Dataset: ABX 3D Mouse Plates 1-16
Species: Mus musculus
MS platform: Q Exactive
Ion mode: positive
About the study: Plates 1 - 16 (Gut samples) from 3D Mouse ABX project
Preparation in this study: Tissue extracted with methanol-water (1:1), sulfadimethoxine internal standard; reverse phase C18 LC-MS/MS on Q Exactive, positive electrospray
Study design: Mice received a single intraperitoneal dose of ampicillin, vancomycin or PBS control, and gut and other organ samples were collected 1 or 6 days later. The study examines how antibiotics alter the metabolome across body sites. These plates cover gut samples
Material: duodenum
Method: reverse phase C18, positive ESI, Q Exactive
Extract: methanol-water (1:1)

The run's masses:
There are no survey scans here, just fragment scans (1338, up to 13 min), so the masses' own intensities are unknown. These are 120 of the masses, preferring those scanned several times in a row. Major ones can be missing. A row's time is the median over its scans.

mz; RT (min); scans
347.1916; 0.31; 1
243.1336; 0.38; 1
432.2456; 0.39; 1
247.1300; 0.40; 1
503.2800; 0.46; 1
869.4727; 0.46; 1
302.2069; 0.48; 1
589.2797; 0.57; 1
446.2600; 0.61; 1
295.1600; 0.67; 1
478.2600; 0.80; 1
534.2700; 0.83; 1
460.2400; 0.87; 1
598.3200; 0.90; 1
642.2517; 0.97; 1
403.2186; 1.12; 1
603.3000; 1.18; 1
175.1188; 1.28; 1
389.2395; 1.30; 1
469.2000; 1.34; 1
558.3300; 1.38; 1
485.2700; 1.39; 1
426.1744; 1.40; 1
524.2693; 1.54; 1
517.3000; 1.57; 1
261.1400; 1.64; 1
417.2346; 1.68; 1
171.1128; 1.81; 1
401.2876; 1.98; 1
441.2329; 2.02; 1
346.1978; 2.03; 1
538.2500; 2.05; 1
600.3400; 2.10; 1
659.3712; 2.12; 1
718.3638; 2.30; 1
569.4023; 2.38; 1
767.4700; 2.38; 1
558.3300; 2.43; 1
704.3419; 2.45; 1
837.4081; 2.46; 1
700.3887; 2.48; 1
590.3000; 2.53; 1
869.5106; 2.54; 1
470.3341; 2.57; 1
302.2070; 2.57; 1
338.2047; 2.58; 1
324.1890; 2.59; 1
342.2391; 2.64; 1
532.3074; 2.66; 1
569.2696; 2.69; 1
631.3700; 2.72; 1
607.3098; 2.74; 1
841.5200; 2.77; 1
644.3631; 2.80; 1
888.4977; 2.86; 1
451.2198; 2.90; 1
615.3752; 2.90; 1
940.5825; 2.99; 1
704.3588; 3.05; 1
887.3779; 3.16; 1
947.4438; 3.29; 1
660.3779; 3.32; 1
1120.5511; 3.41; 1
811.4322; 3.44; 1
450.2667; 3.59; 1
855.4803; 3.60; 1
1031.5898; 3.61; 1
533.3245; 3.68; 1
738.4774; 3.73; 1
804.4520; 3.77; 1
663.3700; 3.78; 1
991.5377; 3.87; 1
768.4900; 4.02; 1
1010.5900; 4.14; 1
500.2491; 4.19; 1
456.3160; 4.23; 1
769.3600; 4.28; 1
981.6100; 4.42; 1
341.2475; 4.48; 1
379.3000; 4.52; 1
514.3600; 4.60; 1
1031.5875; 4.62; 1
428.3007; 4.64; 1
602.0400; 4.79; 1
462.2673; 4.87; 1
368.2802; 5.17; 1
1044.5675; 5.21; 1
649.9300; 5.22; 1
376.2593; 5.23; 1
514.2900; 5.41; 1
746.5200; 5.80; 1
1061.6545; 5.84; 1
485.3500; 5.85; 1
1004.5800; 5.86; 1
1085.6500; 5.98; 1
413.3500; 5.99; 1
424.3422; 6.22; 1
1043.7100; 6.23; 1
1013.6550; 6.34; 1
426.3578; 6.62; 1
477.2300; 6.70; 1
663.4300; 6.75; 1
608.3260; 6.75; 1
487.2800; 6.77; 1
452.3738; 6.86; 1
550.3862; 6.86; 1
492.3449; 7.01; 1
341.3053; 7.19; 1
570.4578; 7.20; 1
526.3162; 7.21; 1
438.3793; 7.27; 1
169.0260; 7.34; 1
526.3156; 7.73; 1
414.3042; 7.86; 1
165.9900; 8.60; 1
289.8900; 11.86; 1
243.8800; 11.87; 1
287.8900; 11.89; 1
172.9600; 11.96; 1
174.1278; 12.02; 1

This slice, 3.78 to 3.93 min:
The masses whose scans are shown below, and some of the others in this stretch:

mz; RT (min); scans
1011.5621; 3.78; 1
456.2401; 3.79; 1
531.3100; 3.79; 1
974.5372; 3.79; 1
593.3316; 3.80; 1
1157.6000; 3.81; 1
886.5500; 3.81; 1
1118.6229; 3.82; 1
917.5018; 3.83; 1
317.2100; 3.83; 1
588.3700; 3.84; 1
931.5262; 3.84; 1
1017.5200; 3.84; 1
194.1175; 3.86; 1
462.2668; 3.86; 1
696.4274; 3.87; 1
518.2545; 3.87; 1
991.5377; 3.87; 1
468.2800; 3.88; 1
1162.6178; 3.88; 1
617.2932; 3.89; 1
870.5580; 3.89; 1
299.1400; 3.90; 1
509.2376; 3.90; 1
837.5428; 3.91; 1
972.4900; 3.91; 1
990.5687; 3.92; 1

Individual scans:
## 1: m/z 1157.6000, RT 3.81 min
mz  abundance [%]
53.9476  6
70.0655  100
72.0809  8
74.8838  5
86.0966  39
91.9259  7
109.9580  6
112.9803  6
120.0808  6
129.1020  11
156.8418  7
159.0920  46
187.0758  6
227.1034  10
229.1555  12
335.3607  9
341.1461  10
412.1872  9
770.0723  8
By mass alone: 159.0920 C10H11N2+, 120.0808 C8H10N+, 86.0966 C5H12N+, 72.0809 C4H10N+, 70.0655 C4H8N+. Often a marker: 159.0920 (tryptophan immonium), 86.0966 (leucine or isoleucine immonium), 70.0655 (proline immonium); isomers are possible.

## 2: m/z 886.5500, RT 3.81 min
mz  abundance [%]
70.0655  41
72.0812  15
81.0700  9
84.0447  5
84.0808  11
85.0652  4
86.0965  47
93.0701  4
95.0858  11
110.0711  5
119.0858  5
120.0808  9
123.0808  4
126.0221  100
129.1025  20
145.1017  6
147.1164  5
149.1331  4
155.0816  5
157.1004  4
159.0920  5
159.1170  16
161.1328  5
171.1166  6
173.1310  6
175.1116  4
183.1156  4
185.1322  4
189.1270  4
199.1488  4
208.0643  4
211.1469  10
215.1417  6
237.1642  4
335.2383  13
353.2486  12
By mass alone: 171.1166 C13H15+, 161.1328 C12H17+, 159.1170 C12H15+, 147.1164 C11H15+, 145.1017 C11H13+, 120.0808 C8H10N+, 119.0858 C9H11+, 110.0711 C5H8N3+, 95.0858 C7H11+, 86.0965 C5H12N+, 84.0808 C5H10N+, 81.0700 C6H9+, 72.0812 C4H10N+, 70.0655 C4H8N+. Often a marker: 86.0965 (leucine or isoleucine immonium), 70.0655 (proline immonium); isomers are possible.

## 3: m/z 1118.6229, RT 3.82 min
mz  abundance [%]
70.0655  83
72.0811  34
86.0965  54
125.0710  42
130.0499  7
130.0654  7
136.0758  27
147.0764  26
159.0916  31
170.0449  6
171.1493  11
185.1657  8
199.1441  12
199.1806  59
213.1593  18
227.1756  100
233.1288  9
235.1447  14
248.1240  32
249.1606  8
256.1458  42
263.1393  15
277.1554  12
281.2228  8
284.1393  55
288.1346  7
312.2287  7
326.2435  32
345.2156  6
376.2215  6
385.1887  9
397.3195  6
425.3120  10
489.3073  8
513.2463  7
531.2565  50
Best ion formula, uncertain: C56H84N11O13+.
Annotated peaks:
  70.0655: C4H8N+
  72.0811: C4H10N+
  86.0965: C5H12N+
  125.0710: C6H9N2O+
  130.0499: C5H8NO3+
  130.0654: C9H8N+
  136.0758: C8H10NO+
  147.0764: C5H11N2O3+
  159.0916: C10H11N2+
  170.0449: C7H8NO4+
  171.1493: C9H19N2O+
  185.1657: C10H21N2O+
  199.1441: C10H19N2O2+
  199.1806: C11H23N2O+
  213.1593: C11H21N2O2+
  227.1756: C12H23N2O2+
  233.1288: C13H17N2O2+
  235.1447: C13H19N2O2+
  248.1240: C9H18N3O5+
  249.1606: C14H21N2O2+
  256.1458: C17H20O2+•
  263.1393: C14H19N2O3+
  277.1554: C15H21N2O3+
  281.2228: C16H29N2O2+
  284.1393: C16H18N3O2+
  288.1346: C15H18N3O3+
  312.2287: C16H30N3O3+
  326.2435: C17H32N3O3+
  345.2156: C16H25N8O+
  376.2215: C16H26N9O2+

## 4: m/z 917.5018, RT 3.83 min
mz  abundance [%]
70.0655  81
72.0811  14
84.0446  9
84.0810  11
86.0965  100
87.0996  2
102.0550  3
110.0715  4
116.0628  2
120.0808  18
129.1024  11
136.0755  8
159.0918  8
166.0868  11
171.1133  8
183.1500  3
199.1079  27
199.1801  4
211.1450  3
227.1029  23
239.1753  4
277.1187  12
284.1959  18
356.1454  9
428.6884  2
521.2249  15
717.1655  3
Likely formula C44H68N8O13 ([M+H]+, ion C44H69N8O13+).
Annotated peaks:
  70.0655: C4H8N+
  72.0811: C4H10N+
  84.0446: C4H6NO+
  84.0810: C5H10N+
  86.0965: C5H12N+
  120.0808: C8H10N+
  136.0755: C8H10NO+
  159.0918: C10H11N2+
  166.0868: C9H12NO2+
  171.1133: C8H15N2O2+
  199.1079: C9H15N2O3+
  227.1029: C10H15N2O4+
  277.1187: C14H17N2O4+
  284.1959: C12H24N6O2+•

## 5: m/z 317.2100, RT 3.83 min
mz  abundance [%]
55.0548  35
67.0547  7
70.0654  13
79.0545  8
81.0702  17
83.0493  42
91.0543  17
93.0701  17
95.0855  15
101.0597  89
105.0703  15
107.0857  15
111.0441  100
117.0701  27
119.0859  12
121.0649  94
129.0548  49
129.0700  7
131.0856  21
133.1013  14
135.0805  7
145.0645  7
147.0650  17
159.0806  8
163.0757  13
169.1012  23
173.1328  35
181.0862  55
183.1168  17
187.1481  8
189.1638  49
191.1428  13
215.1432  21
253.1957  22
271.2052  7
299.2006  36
Neutral losses: H2O to 299.2006. By mass alone: 173.1328 C13H17+, 169.1012 C13H13+, 135.0805 C9H11O+, 133.1013 C10H13+, 131.0856 C10H11+, 129.0700 C10H9+, 129.0548 C6H9O3+, 121.0649 C8H9O+, 119.0859 C9H11+, 117.0701 C9H9+, 111.0441 C6H7O2+, 107.0857 C8H11+, 105.0703 C8H9+, 101.0597 C5H9O2+, 95.0855 C7H11+, 93.0701 C7H9+, 91.0543 C7H7+, 83.0493 C5H7O+, 81.0702 C6H9+, 79.0545 C6H7+, 70.0654 C4H8N+, 67.0547 C5H7+, 55.0548 C4H7+. Often a marker: 91.0543 (benzyl or tropylium); isomers are possible.

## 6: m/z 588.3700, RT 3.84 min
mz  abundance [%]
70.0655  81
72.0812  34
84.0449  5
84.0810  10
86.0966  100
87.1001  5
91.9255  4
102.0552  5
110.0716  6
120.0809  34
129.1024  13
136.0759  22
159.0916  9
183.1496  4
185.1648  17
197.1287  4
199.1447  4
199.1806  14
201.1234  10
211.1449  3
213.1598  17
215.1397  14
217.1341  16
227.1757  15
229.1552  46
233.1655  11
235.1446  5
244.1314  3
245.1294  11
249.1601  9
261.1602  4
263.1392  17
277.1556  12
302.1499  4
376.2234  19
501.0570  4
By mass alone: 159.0916 C10H11N2+, 136.0759 C8H10NO+, 120.0809 C8H10N+, 110.0716 C5H8N3+, 86.0966 C5H12N+, 84.0810 C5H10N+, 72.0812 C4H10N+, 70.0655 C4H8N+. Often a marker: 136.0759 (tyrosine immonium), 120.0809 (phenylalanine immonium), 86.0966 (leucine or isoleucine immonium); isomers are possible.

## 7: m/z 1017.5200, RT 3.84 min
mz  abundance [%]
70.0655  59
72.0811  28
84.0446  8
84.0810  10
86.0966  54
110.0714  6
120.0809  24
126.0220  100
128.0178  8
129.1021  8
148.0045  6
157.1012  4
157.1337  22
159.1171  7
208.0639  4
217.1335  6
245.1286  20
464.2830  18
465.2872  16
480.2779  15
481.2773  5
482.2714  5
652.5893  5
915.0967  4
By mass alone: 159.1171 C12H15+, 157.1337 C8H17N2O+, 120.0809 C8H10N+, 110.0714 C5H8N3+, 86.0966 C5H12N+, 84.0810 C5H10N+, 84.0446 C4H6NO+, 72.0811 C4H10N+, 70.0655 C4H8N+. Often a marker: 120.0809 (phenylalanine immonium), 86.0966 (leucine or isoleucine immonium), 70.0655 (proline immonium); isomers are possible.

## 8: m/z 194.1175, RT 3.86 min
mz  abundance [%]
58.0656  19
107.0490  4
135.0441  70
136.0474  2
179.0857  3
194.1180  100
Tentatively (4-carboxyphenyl)methyl-trimethylazanium, C[N+](C)(C)Cc1ccc(C(=O)O)cc1 (C11H16NO2, [M]+).
Annotated peaks:
  58.0656: C3H8N+
  107.0490: C7H7O+ (loss of C4H9NO)
  135.0441: C8H7O2+ (loss of C3H9N)
  194.1180: C11H16NO2+ precursor
Structure candidates for C11H16NO2 [M]+, most likely first:
  (4-carboxyphenyl)methyl-trimethylazanium, C[N+](C)(C)Cc1ccc(C(=O)O)cc1: 0.58
  (3-carboxyphenyl)methyl-trimethylazanium, C[N+](C)(C)Cc1cccc(C(=O)O)c1: 0.06
  something else: 0.36

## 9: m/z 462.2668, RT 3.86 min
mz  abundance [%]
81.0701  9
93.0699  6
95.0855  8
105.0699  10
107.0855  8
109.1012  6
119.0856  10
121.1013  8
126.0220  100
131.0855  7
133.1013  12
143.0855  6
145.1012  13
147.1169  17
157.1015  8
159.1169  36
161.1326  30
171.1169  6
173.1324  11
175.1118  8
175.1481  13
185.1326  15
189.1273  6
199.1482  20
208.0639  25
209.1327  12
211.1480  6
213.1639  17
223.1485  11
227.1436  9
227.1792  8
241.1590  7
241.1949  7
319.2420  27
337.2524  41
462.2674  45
Best ion formula, uncertain: C26H40NO4S+.
Annotated peaks:
  81.0701: C6H9+
  93.0699: C7H9+
  95.0855: C7H11+
  105.0699: C8H9+
  107.0855: C8H11+
  109.1012: C8H13+
  119.0856: C9H11+
  121.1013: C9H13+
  126.0220: C2H8NO3S+
  131.0855: C10H11+
  133.1013: C10H13+
  143.0855: C11H11+
  145.1012: C11H13+
  147.1169: C11H15+
  157.1015: C12H13+
  159.1169: C12H15+
  161.1326: C12H17+
  171.1169: C13H15+
  173.1324: C13H17+
  175.1118: C12H15O+
  175.1481: C13H19+
  185.1326: C14H17+
  189.1273: C13H17O+
  199.1482: C15H19+
  208.0639: C7H14NO4S+
  209.1327: C16H17+
  211.1480: C16H19+
  213.1639: C16H21+
  223.1485: C17H19+
  227.1436: C16H19O+
  227.1792: C17H23+
  241.1590: C17H21O+
  241.1949: C18H25+
  319.2420: C24H31+
  337.2524: C24H33O+
  462.2674: C26H40NO4S+ precursor

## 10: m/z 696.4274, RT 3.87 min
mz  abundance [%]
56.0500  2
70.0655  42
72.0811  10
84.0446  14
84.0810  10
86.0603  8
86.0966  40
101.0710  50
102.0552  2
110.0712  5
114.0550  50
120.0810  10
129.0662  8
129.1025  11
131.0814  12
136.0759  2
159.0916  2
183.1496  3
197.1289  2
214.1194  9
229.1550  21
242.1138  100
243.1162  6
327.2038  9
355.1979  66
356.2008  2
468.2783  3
Best ion formula, uncertain: C33H58N7O9+.
Annotated peaks:
  70.0655: C4H8N+
  72.0811: C4H10N+
  84.0446: C4H6NO+
  84.0810: C5H10N+
  86.0603: C4H8NO+
  86.0966: C5H12N+
  101.0710: C4H9N2O+
  110.0712: C5H8N3+
  114.0550: C5H8NO2+
  120.0810: C8H10N+
  129.0662: C5H9N2O2+
  131.0814: C5H11N2O2+
  214.1194: C9H16N3O3+
  229.1550: C11H21N2O3+
  242.1138: C10H16N3O4+
  327.2038: C15H27N4O4+

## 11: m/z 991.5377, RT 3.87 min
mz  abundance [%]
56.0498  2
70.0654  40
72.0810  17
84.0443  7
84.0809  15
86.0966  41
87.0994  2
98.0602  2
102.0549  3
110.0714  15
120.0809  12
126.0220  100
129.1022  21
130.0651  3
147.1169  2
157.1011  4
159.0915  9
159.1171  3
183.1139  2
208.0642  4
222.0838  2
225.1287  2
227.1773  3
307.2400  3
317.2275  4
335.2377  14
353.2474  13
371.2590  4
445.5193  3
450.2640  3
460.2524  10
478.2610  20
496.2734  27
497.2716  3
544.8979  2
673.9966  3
Best ion formula, uncertain: C52H83N2O12S2+. Another ion of the same compound would help confirm this.
Annotated peaks:
  70.0654: C4H8N+
  72.0810: C4H10N+
  84.0443: C4H6NO+
  84.0809: C5H10N+
  86.0966: C5H12N+
  120.0809: C8H10N+
  126.0220: C2H8NO3S+
  157.1011: C12H13+
  159.0915: C10H11N2+
  317.2275: C24H29+
  460.2524: C26H38NO4S+
  496.2734: C26H42NO6S+

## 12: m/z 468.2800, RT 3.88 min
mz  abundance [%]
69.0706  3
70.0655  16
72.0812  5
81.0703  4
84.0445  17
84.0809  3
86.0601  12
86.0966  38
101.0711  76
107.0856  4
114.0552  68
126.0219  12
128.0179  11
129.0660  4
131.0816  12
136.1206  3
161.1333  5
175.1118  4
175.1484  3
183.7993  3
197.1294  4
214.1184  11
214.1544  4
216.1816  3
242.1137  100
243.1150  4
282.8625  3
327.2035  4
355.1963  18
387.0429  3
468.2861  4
Best ion formula, uncertain: C25H42NO5S+. Another ion of the same compound would help confirm this.

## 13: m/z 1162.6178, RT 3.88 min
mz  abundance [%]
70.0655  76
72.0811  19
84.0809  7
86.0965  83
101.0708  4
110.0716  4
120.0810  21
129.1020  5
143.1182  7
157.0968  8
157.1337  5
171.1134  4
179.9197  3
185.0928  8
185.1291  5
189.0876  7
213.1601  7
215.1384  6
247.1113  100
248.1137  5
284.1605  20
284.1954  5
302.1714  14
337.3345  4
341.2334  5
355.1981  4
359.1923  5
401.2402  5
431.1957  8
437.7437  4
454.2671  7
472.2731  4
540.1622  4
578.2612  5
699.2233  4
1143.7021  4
By mass alone: 157.1337 C8H17N2O+, 143.1182 C7H15N2O+, 120.0810 C8H10N+, 86.0965 C5H12N+, 84.0809 C5H10N+, 72.0811 C4H10N+, 70.0655 C4H8N+. Often a marker: 120.0810 (phenylalanine immonium), 86.0965 (leucine or isoleucine immonium), 70.0655 (proline immonium); isomers are possible.

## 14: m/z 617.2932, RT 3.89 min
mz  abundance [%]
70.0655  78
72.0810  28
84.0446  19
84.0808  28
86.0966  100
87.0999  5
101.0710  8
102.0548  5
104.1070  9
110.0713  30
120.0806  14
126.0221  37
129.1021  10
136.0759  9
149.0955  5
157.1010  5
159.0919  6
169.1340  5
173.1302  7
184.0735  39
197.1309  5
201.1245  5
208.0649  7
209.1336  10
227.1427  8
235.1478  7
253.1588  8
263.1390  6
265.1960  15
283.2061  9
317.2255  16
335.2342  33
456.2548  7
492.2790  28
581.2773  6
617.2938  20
By mass alone: 159.0919 C10H11N2+, 157.1010 C12H13+, 136.0759 C8H10NO+, 120.0806 C8H10N+, 110.0713 C5H8N3+, 104.1070 C5H14NO+, 102.0548 C4H8NO2+, 101.0710 C4H9N2O+, 86.0966 C5H12N+, 84.0808 C5H10N+, 84.0446 C4H6NO+, 72.0810 C4H10N+, 70.0655 C4H8N+. Often a marker: 110.0713 (histidine immonium), 84.0808 (lysine or pipecolate immonium), 84.0446 (glutamate or glutamine fragment); isomers are possible.

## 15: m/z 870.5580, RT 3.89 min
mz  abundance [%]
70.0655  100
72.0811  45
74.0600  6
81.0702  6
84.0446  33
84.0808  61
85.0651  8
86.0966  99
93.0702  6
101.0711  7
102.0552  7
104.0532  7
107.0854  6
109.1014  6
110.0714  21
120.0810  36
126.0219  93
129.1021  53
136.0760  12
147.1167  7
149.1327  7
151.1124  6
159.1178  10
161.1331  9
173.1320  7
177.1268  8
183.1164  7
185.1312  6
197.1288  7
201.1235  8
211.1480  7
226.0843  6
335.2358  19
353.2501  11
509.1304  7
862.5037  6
By mass alone: 173.1320 C13H17+, 161.1331 C12H17+, 151.1124 C10H15O+, 149.1327 C11H17+, 147.1167 C11H15+, 136.0760 C8H10NO+, 120.0810 C8H10N+, 110.0714 C5H8N3+, 109.1014 C8H13+, 107.0854 C8H11+, 102.0552 C4H8NO2+, 101.0711 C4H9N2O+, 93.0702 C7H9+, 86.0966 C5H12N+, 85.0651 C5H9O+, 84.0808 C5H10N+, 84.0446 C4H6NO+, 81.0702 C6H9+, 74.0600 C3H8NO+, 72.0811 C4H10N+, 70.0655 C4H8N+. Often a marker: 120.0810 (phenylalanine immonium), 110.0714 (histidine immonium), 86.0966 (leucine or isoleucine immonium); isomers are possible.

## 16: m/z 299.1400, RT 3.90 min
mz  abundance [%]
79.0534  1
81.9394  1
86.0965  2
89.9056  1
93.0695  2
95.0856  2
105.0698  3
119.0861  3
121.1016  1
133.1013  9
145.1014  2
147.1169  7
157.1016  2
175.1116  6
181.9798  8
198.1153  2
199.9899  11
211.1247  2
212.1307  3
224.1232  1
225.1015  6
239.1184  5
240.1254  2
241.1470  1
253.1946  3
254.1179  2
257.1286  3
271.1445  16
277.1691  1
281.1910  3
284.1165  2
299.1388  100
Likely calcium adduct ion: CaC10H28N2O3Cl+.

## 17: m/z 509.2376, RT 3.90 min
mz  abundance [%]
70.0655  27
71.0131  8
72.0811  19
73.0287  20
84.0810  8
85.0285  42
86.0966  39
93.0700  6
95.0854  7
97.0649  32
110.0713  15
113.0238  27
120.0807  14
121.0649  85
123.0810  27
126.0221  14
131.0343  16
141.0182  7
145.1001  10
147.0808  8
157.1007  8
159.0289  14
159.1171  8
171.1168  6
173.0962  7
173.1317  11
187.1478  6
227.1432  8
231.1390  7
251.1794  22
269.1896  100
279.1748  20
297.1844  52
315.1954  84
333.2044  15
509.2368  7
By mass alone: 171.1168 C13H15+, 159.1171 C12H15+, 159.0289 C6H7O5+, 157.1007 C12H13+, 131.0343 C5H7O4+, 123.0810 C8H11O+, 121.0649 C8H9O+, 120.0807 C8H10N+, 113.0238 C5H5O3+, 110.0713 C5H8N3+, 97.0649 C6H9O+, 95.0854 C7H11+, 93.0700 C7H9+, 86.0966 C5H12N+, 85.0285 C4H5O2+, 84.0810 C5H10N+, 73.0287 C3H5O2+, 72.0811 C4H10N+, 71.0131 C3H3O2+, 70.0655 C4H8N+. Often a marker: 86.0966 (leucine or isoleucine immonium), 70.0655 (proline immonium); isomers are possible.

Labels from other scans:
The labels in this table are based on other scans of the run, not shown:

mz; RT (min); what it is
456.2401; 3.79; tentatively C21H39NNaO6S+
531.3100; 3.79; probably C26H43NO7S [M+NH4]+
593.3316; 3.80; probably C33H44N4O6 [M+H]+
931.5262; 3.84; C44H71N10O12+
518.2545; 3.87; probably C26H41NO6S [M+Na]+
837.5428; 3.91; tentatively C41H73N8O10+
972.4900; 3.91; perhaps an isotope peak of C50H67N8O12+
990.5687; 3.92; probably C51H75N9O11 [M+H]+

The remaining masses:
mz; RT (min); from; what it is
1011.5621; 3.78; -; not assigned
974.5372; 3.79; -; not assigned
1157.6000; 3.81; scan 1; not assigned
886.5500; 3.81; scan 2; not assigned
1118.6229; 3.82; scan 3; tentatively C56H84N11O13+
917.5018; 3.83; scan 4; probably C44H68N8O13 [M+H]+
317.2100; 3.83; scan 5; not assigned
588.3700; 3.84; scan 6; not assigned
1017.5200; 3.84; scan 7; not assigned
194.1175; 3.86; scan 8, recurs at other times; tentatively (4-carboxyphenyl)methyl-trimethylazanium, C11H16NO2 [M]+, usually a lab contaminant (perhaps background, or a peak's tail)
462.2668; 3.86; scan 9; tentatively C26H40NO4S+
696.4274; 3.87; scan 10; tentatively C33H58N7O9+
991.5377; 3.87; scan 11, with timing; probably [2M+H]+ of the molecule that gives 518.2545 (C26H41NO6S)
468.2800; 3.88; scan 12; tentatively C25H42NO5S+
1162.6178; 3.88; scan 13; not assigned
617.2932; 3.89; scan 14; not assigned
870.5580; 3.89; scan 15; not assigned
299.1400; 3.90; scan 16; probably a calcium adduct ion
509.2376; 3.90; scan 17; not assigned

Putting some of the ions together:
- At 3.87 min, 2 masses probably come from one molecule, C26H41NO6S: 518.2545 [M+Na]+ and 991.5377 [2M+H]+.